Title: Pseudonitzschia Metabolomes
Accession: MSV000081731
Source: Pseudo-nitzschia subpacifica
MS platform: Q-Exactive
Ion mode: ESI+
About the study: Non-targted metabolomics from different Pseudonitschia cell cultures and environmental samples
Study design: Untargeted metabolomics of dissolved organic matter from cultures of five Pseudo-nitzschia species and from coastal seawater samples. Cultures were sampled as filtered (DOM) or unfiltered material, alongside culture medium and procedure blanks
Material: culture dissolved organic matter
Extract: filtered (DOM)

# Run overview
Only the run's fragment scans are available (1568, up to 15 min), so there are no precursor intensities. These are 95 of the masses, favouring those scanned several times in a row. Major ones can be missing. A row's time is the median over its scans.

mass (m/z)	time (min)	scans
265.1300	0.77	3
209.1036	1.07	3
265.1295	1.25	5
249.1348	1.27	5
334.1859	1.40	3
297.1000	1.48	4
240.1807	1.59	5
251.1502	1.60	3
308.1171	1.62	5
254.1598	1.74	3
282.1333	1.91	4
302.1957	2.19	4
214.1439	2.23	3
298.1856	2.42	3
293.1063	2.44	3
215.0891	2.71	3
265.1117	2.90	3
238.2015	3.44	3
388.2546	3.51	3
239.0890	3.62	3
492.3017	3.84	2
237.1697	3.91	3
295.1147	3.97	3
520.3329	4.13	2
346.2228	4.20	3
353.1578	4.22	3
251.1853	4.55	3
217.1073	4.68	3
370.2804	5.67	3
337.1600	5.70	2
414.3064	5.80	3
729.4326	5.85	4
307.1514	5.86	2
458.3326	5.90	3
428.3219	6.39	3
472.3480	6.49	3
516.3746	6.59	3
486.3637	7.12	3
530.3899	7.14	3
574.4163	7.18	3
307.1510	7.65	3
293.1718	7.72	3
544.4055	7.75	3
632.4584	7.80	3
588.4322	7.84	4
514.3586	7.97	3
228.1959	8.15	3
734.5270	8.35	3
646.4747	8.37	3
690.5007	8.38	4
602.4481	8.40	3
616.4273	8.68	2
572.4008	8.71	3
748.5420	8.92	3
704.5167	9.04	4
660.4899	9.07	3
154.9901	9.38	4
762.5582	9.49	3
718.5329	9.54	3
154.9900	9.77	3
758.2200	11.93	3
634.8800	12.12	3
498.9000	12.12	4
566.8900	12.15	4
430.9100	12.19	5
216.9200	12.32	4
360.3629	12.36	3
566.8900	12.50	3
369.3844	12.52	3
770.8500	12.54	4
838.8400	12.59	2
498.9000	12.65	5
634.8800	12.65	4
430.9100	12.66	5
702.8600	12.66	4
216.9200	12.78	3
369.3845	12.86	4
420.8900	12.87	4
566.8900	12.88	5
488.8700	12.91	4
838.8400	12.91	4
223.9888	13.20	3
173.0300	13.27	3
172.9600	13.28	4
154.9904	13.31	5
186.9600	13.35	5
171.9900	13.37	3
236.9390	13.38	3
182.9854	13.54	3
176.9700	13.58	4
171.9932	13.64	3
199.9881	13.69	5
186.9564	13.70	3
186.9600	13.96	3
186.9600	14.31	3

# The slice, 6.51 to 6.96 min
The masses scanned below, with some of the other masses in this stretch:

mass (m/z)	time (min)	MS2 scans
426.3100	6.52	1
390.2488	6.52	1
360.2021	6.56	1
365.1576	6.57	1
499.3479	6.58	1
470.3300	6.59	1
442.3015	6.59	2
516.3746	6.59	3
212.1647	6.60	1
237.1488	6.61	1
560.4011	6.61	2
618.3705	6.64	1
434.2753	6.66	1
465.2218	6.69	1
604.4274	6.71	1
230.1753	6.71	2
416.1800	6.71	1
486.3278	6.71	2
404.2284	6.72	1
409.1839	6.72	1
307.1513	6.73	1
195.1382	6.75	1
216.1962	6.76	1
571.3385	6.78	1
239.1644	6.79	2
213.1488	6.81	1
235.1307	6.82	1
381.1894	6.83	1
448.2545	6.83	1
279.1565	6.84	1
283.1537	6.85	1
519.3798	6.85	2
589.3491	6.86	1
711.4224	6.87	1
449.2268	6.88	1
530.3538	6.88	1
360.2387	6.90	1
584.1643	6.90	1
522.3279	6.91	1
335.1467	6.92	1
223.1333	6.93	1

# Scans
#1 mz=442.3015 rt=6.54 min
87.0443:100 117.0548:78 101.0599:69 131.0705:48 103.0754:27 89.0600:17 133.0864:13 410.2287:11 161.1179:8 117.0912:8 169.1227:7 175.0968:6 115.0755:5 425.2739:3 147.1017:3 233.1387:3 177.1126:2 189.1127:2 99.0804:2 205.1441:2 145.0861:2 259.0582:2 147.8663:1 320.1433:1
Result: Ion C20H44NO9+, likely [M+NH4]+ of C20H40O9; structure open. (p = 0.97).
Peaks:
- m/z 175.0968 C8H15O4+
- m/z 169.1227 C10H17O2+
- m/z 161.1179 C8H17O3+
- m/z 133.0864 C6H13O3+
- m/z 131.0705 C6H11O3+
- m/z 117.0912 C6H13O2+
- m/z 117.0548 C5H9O3+
- m/z 115.0755 C6H11O2+
- m/z 103.0754 C5H11O2+
- m/z 101.0599 C5H9O2+
- m/z 89.0600 C4H9O2+
- m/z 87.0443 C4H7O2+

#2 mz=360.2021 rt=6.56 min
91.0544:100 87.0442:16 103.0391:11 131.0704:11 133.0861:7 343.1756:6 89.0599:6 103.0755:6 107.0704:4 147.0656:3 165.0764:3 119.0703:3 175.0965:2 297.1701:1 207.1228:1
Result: Ion C17H30NO7+, likely [M+NH4]+ of C17H26O7; structure open. (p = 0.99). Class: Benzene and substituted derivatives.
Possible structures for C17H26O7 [M+NH4]+ (probability):
- O=C(COCCOCCOCCOCCO)OCc1ccccc1 11%
- O=C(O)COCCOCCOCCOCCOCc1ccccc1 8%
- not listed 81%
Peaks:
- m/z 343.1756 C17H27O7+ (NH3 lost)
- m/z 133.0861 C6H13O3+
- m/z 131.0704 C6H11O3+
- m/z 103.0755 C5H11O2+
- m/z 103.0391 C4H7O3+
- m/z 91.0544 C7H7+
- m/z 89.0599 C4H9O2+
- m/z 87.0442 C4H7O2+

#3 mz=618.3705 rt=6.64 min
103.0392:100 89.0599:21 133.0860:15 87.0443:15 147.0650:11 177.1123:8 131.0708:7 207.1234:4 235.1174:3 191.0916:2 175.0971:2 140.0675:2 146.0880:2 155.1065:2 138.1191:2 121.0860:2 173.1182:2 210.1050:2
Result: Ion C27H56NO14+, likely [M+NH4]+ of C27H52O14; structure open. (p = 0.97). Class: Carboxylic acids and derivatives.
Peaks:
- m/z 177.1123 C8H17O4+
- m/z 147.0650 C6H11O4+
- m/z 133.0860 C6H13O3+
- m/z 131.0708 C6H11O3+
- m/z 103.0392 C4H7O3+
- m/z 89.0599 C4H9O2+
- m/z 87.0443 C4H7O2+

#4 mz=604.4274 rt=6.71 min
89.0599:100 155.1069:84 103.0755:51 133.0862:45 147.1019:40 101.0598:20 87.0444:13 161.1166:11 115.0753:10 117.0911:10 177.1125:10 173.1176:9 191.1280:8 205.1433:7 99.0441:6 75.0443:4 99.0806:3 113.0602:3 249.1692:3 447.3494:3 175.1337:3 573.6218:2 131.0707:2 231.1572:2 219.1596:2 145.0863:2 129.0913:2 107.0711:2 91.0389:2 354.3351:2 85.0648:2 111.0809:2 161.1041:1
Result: Ion C28H62NO12+, likely [M+NH4]+ of C28H58O12; structure open. (p = 0.91). Class: Organooxygen compounds.
Peaks:
- m/z 205.1433 C10H21O4+
- m/z 191.1280 C9H19O4+
- m/z 177.1125 C8H17O4+
- m/z 173.1176 C9H17O3+
- m/z 161.1166 C8H17O3+
- m/z 155.1069 C9H15O2+
- m/z 147.1019 C7H15O3+
- m/z 133.0862 C6H13O3+
- m/z 117.0911 C6H13O2+
- m/z 115.0753 C6H11O2+
- m/z 103.0755 C5H11O2+
- m/z 101.0598 C5H9O2+
- m/z 99.0441 C5H7O2+
- m/z 89.0599 C4H9O2+
- m/z 87.0444 C4H7O2+

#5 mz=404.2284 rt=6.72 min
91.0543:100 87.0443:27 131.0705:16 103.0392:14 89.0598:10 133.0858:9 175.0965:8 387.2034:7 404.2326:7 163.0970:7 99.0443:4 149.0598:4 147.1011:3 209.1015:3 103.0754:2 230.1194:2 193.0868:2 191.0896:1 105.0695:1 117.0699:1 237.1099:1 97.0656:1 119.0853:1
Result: Ion C19H34NO8+, likely [M+NH4]+ of C19H30O8; structure open. (p = 0.79). Class: Benzene and substituted derivatives.
Possible structures for C19H30O8 [M+NH4]+ (probability):
- O=C(COCCOCCOCCOCCOCCO)OCc1ccccc1 34%
- O=C(O)COCCOCCOCCOCCOCCOCc1ccccc1 28%
- not listed 38%
Peaks:
- m/z 404.2326 C19H34NO8+ precursor
- m/z 175.0965 C8H15O4+
- m/z 163.0970 C7H15O4+
- m/z 149.0598 C9H9O2+
- m/z 133.0858 C6H13O3+
- m/z 131.0705 C6H11O3+
- m/z 103.0392 C4H7O3+
- m/z 99.0443 C5H7O2+
- m/z 91.0543 C7H7+
- m/z 89.0598 C4H9O2+
- m/z 87.0443 C4H7O2+

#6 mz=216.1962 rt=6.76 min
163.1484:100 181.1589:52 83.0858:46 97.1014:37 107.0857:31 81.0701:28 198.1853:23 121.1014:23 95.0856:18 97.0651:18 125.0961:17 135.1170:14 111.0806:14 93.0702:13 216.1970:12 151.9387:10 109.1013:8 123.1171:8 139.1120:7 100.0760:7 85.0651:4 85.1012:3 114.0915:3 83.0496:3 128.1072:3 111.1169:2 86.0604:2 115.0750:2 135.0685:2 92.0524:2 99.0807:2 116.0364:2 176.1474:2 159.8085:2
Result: Ion formula C12H26NO2+; adduct and structure open. (p = 1.00).
Peaks:
- m/z 216.1970 C12H26NO2+ precursor
- m/z 198.1853 C12H24NO+ (H2O lost)
- m/z 181.1589 C12H21O+ (H2O + NH3 lost)
- m/z 163.1484 C12H19+ (2 H2O + NH3 lost)
- m/z 139.1120 C9H15O+
- m/z 135.1170 C10H15+
- m/z 123.1171 C9H15+
- m/z 121.1014 C9H13+
- m/z 111.0806 C7H11O+
- m/z 109.1013 C8H13+
- m/z 107.0857 C8H11+
- m/z 100.0760 C5H10NO+
- m/z 97.1014 C7H13+
- m/z 97.0651 C6H9O+
- m/z 95.0856 C7H11+
- m/z 93.0702 C7H9+
- m/z 83.0858 C6H11+
- m/z 81.0701 C6H9+

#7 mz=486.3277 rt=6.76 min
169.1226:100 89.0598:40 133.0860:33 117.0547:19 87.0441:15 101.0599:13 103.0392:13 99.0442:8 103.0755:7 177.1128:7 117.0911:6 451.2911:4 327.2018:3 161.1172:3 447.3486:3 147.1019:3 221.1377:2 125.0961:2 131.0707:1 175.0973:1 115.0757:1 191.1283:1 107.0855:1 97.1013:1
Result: Ion C22H48NO10+, likely [M+NH4]+ of C22H44O10; structure open. (p = 0.99).
Peaks:
- m/z 451.2911 C22H43O9+ (H2O + NH3 lost)
- m/z 177.1128 C8H17O4+
- m/z 169.1226 C10H17O2+
- m/z 133.0860 C6H13O3+
- m/z 117.0911 C6H13O2+
- m/z 117.0547 C5H9O3+
- m/z 103.0755 C5H11O2+
- m/z 103.0392 C4H7O3+
- m/z 101.0599 C5H9O2+
- m/z 99.0442 C5H7O2+
- m/z 89.0598 C4H9O2+
- m/z 87.0441 C4H7O2+

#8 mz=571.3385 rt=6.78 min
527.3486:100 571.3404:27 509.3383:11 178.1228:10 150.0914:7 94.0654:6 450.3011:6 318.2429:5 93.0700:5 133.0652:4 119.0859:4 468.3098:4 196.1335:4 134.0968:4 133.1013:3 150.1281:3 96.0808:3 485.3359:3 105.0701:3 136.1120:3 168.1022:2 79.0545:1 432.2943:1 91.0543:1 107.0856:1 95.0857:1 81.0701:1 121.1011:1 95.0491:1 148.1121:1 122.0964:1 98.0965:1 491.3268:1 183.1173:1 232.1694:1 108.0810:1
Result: Ion C32H47N2O7+, likely [M+H]+ of C32H46N2O7; structure open. (p = 0.90).
Peaks:
- m/z 571.3404 C32H47N2O7+ precursor
- m/z 527.3486 C31H47N2O5+ (CO2 lost)
- m/z 509.3383 C31H45N2O4+ (CH2O3 lost)
- m/z 450.3011 C29H40NO3+
- m/z 318.2429 C20H32NO2+
- m/z 178.1228 C11H16NO+
- m/z 150.0914 C9H12NO+
- m/z 133.0652 C9H9O+
- m/z 119.0859 C9H11+
- m/z 94.0654 C6H8N+
- m/z 93.0700 C7H9+

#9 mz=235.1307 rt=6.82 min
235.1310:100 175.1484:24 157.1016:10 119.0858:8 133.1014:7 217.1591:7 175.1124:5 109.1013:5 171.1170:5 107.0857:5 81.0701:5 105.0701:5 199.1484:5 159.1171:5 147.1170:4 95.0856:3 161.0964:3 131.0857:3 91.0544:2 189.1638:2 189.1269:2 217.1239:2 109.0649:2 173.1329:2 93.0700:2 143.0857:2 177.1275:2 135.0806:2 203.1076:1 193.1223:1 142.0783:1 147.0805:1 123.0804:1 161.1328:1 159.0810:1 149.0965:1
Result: Tentative composition C12H20NaO3+. (p = 0.78).
Peaks:
- m/z 235.1310 C12H20NaO3+ precursor
- m/z 193.1223 C12H17O2+
- m/z 177.1275 C12H17O+
- m/z 175.1124 C12H15O+
- m/z 161.1328 C12H17+
- m/z 161.0964 C11H13O+
- m/z 159.1171 C12H15+
- m/z 157.1016 C12H13+
- m/z 149.0965 C10H13O+
- m/z 147.1170 C11H15+
- m/z 147.0805 C10H11O+
- m/z 143.0857 C11H11+
- m/z 135.0806 C9H11O+
- m/z 133.1014 C10H13+
- m/z 131.0857 C10H11+
- m/z 123.0804 C8H11O+
- m/z 119.0858 C9H11+
- m/z 109.1013 C8H13+
- m/z 109.0649 C7H9O+
- m/z 107.0857 C8H11+
- m/z 105.0701 C8H9+
- m/z 95.0856 C7H11+
- m/z 93.0700 C7H9+
- m/z 91.0544 C7H7+
- m/z 81.0701 C6H9+

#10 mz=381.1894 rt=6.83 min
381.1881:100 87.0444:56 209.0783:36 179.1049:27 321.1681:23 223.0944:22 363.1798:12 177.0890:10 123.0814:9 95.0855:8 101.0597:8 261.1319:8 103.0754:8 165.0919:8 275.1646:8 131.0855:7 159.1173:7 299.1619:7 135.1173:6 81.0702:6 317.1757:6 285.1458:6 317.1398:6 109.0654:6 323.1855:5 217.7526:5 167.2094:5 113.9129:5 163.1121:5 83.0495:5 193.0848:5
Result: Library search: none. Formula candidates: C18H30NaO7+ 0.28. Neutral losses: H2O to 363.1798, C2H4O2 to 321.1681. By mass alone: 163.1121 C11H15O+, 159.1173 C12H15+, 135.1173 C10H15+, 131.0855 C10H11+, 109.0654 C7H9O+, 103.0754 C5H11O2+, 101.0597 C5H9O2+, 95.0855 C7H11+, 87.0444 C4H7O2+, 83.0495 C5H7O+, 81.0702 C6H9+.

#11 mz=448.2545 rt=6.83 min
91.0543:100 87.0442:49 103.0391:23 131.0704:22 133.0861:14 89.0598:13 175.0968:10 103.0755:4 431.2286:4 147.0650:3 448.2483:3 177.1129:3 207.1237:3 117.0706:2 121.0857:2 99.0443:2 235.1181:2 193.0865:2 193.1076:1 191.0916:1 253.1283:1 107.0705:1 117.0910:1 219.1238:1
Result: Ion C21H38NO9+, likely [M+NH4]+ of C21H34O9; structure open. (p = 0.84). Class: Benzene and substituted derivatives.
Possible structures for C21H34O9 [M+NH4]+ (probability):
- O=C(O)COCCOCCOCCOCCOCCOCCOCc1ccccc1 29%
- O=C(COCCOCCOCCOCCOCCOCCO)OCc1ccccc1 (in silico) 9%
- not listed 62%
Peaks:
- m/z 431.2286 C21H35O9+ (NH3 lost)
- m/z 175.0968 C8H15O4+
- m/z 133.0861 C6H13O3+
- m/z 131.0704 C6H11O3+
- m/z 103.0755 C5H11O2+
- m/z 103.0391 C4H7O3+
- m/z 91.0543 C7H7+
- m/z 89.0598 C4H9O2+
- m/z 87.0442 C4H7O2+

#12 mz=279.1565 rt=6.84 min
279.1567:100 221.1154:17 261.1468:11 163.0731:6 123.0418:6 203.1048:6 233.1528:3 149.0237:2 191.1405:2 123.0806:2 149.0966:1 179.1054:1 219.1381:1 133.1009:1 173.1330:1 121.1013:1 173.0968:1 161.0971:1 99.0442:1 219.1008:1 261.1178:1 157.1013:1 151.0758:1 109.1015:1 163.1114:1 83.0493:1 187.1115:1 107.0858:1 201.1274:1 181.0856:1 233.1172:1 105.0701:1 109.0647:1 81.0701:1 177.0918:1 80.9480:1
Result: Ion formula C14H24NaO4+; adduct and structure open. (p = 0.94).
Peaks:
- m/z 279.1567 C14H24NaO4+ precursor
- m/z 261.1468 C14H22NaO3+ (H2O lost)
- m/z 221.1154 C11H18NaO3+ (C3H6O lost)
- m/z 219.1381 C14H19O2+
- m/z 203.1048 C11H16NaO2+ (C3H8O2 lost)
- m/z 201.1274 C14H17O+
- m/z 191.1405 C11H20NaO+ (C3H4O3 lost)
- m/z 187.1115 C13H15O+
- m/z 179.1054 C9H16NaO2+
- m/z 173.1330 C13H17+
- m/z 173.0968 C12H13O+
- m/z 163.1114 C11H15O+
- m/z 163.0731 C8H12NaO2+
- m/z 161.0971 C11H13O+
- m/z 157.1013 C12H13+
- m/z 151.0758 C9H11O2+
- m/z 149.0966 C10H13O+
- m/z 133.1009 C10H13+
- m/z 123.0806 C8H11O+
- m/z 123.0418 C5H8NaO2+
- m/z 121.1013 C9H13+
- m/z 109.1015 C8H13+
- m/z 107.0858 C8H11+
- m/z 99.0442 C5H7O2+
- m/z 83.0493 C5H7O+

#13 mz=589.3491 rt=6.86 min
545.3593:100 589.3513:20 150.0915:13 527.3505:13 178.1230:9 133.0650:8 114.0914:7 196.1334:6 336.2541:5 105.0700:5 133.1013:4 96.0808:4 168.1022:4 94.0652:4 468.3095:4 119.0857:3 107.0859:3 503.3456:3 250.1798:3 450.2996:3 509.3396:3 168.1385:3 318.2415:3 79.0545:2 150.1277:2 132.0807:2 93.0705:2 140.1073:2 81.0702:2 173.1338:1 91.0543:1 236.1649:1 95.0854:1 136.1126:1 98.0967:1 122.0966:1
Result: Tentative composition C32H49N2O8+. (p = 0.79).
Peaks:
- m/z 589.3513 C32H49N2O8+ precursor
- m/z 545.3593 C31H49N2O6+ (CO2 lost)
- m/z 527.3505 C31H47N2O5+ (CH2O3 lost)
- m/z 336.2541 C20H34NO3+
- m/z 196.1334 C11H18NO2+
- m/z 178.1230 C11H16NO+
- m/z 168.1022 C9H14NO2+
- m/z 150.0915 C9H12NO+
- m/z 133.1013 C10H13+
- m/z 133.0650 C9H9O+
- m/z 114.0914 C6H12NO+
- m/z 105.0700 C8H9+
- m/z 96.0808 C6H10N+

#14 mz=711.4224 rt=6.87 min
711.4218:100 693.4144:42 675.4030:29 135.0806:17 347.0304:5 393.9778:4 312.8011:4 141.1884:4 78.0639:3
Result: Level 4: C46H56F2O4 | [M+H]+.
Peaks:
- m/z 711.4218 C46H57F2O4+ precursor
- m/z 693.4144 C46H55F2O3+ (H2O lost)
- m/z 675.4030 C46H53F2O2+ (2 H2O lost)
- m/z 135.0806 C9H11O+

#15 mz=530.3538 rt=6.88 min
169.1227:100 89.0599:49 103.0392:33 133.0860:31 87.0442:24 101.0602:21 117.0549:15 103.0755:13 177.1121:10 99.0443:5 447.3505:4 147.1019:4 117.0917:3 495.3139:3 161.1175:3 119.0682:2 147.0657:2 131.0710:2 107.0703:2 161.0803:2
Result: Tentative composition C24H52NO11+. (p = 0.51).
Peaks:
- m/z 177.1121 C8H17O4+
- m/z 169.1227 C10H17O2+
- m/z 133.0860 C6H13O3+
- m/z 117.0549 C5H9O3+
- m/z 103.0755 C5H11O2+
- m/z 103.0392 C4H7O3+
- m/z 101.0602 C5H9O2+
- m/z 99.0443 C5H7O2+
- m/z 89.0599 C4H9O2+
- m/z 87.0442 C4H7O2+

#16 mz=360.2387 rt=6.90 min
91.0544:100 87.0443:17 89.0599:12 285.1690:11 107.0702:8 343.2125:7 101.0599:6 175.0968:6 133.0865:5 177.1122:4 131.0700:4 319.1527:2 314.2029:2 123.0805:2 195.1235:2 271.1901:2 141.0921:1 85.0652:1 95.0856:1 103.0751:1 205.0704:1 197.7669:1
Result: Ion formula C18H34NO6+; adduct and structure open. (p = 0.99). Class: Benzene and substituted derivatives.
Peaks:
- m/z 343.2125 C18H31O6+ (NH3 lost)
- m/z 285.1690 C15H25O5+ (C3H9NO lost)
- m/z 177.1122 C8H17O4+
- m/z 175.0968 C8H15O4+
- m/z 133.0865 C6H13O3+
- m/z 107.0702 C4H11O3+
- m/z 101.0599 C5H9O2+
- m/z 91.0544 C7H7+
- m/z 89.0599 C4H9O2+
- m/z 87.0443 C4H7O2+

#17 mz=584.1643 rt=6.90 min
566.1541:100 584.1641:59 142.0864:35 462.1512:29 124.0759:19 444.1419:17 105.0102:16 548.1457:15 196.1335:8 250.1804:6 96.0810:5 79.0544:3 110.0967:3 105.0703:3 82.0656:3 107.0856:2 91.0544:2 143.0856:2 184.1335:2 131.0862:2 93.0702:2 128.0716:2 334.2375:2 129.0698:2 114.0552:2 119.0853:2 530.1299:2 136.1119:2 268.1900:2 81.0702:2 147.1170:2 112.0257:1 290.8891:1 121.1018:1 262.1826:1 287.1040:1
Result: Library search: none. Formula candidates: C27H32NNaO10P+ 0.13. Neutral losses: H2O to 566.1541. By mass alone: 142.0864 C7H12NO2+, 124.0759 C7H10NO+, 96.0810 C6H10N+.

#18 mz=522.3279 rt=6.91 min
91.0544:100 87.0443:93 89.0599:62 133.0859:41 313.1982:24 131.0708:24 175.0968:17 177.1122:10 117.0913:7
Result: [M+NH4]+ of C25H44O10, probably OCCOCCOCCOCCOCCOCCOCCOCCOCCOCc1ccccc1. (p = 0.74). Class: Benzene and substituted derivatives.
Possible structures for C25H44O10 [M+NH4]+ (probability):
- OCCOCCOCCOCCOCCOCCOCCOCCOCCOCc1ccccc1 74%
- not listed 26%
Peaks:
- m/z 177.1122 C8H17O4+
- m/z 175.0968 C8H15O4+
- m/z 133.0859 C6H13O3+
- m/z 131.0708 C6H11O3+
- m/z 117.0913 C6H13O2+
- m/z 91.0544 C7H7+ benzyl/tropylium
- m/z 89.0599 C4H9O2+
- m/z 87.0443 C4H7O2+

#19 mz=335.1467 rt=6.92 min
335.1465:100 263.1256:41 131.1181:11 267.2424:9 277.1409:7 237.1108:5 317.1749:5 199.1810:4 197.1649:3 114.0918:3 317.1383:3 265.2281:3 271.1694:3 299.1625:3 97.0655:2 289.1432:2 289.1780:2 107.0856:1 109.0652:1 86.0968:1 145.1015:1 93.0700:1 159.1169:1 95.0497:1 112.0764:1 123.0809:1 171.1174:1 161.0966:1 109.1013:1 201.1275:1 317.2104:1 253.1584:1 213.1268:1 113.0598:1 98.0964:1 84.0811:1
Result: Ion C16H24NaO6+, likely [M+Na]+ of C16H24O6; structure open. (p = 0.76).
Peaks:
- m/z 335.1465 C16H24NaO6+ precursor
- m/z 277.1409 C14H22NaO4+ (C2H2O2 lost)
- m/z 263.1256 C13H20NaO4+ (C3H4O2 lost)
- m/z 237.1108 C11H18NaO4+ (C5H6O2 lost)
- m/z 97.0655 C6H9O+

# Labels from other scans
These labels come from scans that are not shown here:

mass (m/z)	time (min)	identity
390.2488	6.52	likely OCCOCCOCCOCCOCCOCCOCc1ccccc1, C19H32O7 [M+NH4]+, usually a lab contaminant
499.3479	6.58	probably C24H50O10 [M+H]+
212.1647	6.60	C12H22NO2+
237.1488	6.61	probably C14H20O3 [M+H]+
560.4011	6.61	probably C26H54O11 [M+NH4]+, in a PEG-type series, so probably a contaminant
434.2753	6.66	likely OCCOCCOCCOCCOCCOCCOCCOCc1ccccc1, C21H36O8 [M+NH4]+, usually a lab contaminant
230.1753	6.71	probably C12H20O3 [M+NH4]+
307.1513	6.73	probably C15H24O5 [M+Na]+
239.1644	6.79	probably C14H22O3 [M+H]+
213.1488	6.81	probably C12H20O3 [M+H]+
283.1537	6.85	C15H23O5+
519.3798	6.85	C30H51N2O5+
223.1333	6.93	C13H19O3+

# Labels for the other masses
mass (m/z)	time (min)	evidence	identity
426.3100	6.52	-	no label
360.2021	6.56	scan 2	probably C17H26O7 [M+NH4]+, in a PEG-type series, so probably a contaminant
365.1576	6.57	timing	probably [M+Na]+ of the molecule that gives 360.2021 (C17H26O7), in a PEG-type series, so probably a contaminant
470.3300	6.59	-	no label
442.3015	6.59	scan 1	probably C20H40O9 [M+NH4]+
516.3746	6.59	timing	probably [M+NH4]+ of the molecule that gives 499.3479 (C24H50O10)
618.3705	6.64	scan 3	probably C27H52O14 [M+NH4]+
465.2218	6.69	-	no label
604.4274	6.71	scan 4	probably C28H58O12 [M+NH4]+, in a PEG-type series, so probably a contaminant
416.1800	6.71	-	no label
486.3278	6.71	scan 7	probably C22H44O10 [M+NH4]+
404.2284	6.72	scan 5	probably C19H30O8 [M+NH4]+, in a PEG-type series, so probably a contaminant
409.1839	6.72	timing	probably [M+Na]+ of the molecule that gives 404.2284 (C19H30O8), in a PEG-type series, so probably a contaminant
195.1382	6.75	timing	probably [M+H-H2O]+ of the molecule that gives 213.1488 (C12H20O3)
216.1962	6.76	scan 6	C12H26NO2+
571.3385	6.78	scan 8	probably C32H46N2O7 [M+H]+
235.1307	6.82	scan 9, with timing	probably [M+Na]+ of the molecule that gives 213.1488 (C12H20O3)
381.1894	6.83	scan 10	no label
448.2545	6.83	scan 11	probably C21H34O9 [M+NH4]+, in a PEG-type series, so probably a contaminant
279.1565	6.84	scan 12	C14H24NaO4+
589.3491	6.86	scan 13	tentatively C32H49N2O8+
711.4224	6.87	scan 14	probably C46H56F2O4 [M+H]+
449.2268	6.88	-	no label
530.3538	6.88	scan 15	tentatively C24H52NO11+
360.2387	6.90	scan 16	C18H34NO6+
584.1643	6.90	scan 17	no label
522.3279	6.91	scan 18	likely OCCOCCOCCOCCOCCOCCOCCOCCOCCOCc1ccccc1, C25H44O10 [M+NH4]+, usually a lab contaminant
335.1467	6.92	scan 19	probably C16H24O6 [M+Na]+

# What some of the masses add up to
- At 6.56 min, 2 masses probably come from one molecule, C17H26O7, in a PEG-type series, so probably a contaminant: 360.2021 [M+NH4]+ and 365.1576 [M+Na]+.
- At 6.58 min, 2 masses probably come from one molecule, C24H50O10: 499.3479 [M+H]+ and 516.3746 [M+NH4]+.
- At 6.72 min, 2 masses probably come from one molecule, C19H30O8, in a PEG-type series, so probably a contaminant: 404.2284 [M+NH4]+ and 409.1839 [M+Na]+.
- At 6.81 min, 3 masses probably come from one molecule, C12H20O3: 213.1488 [M+H]+, 235.1307 [M+Na]+ and 195.1382 [M+H-H2O]+.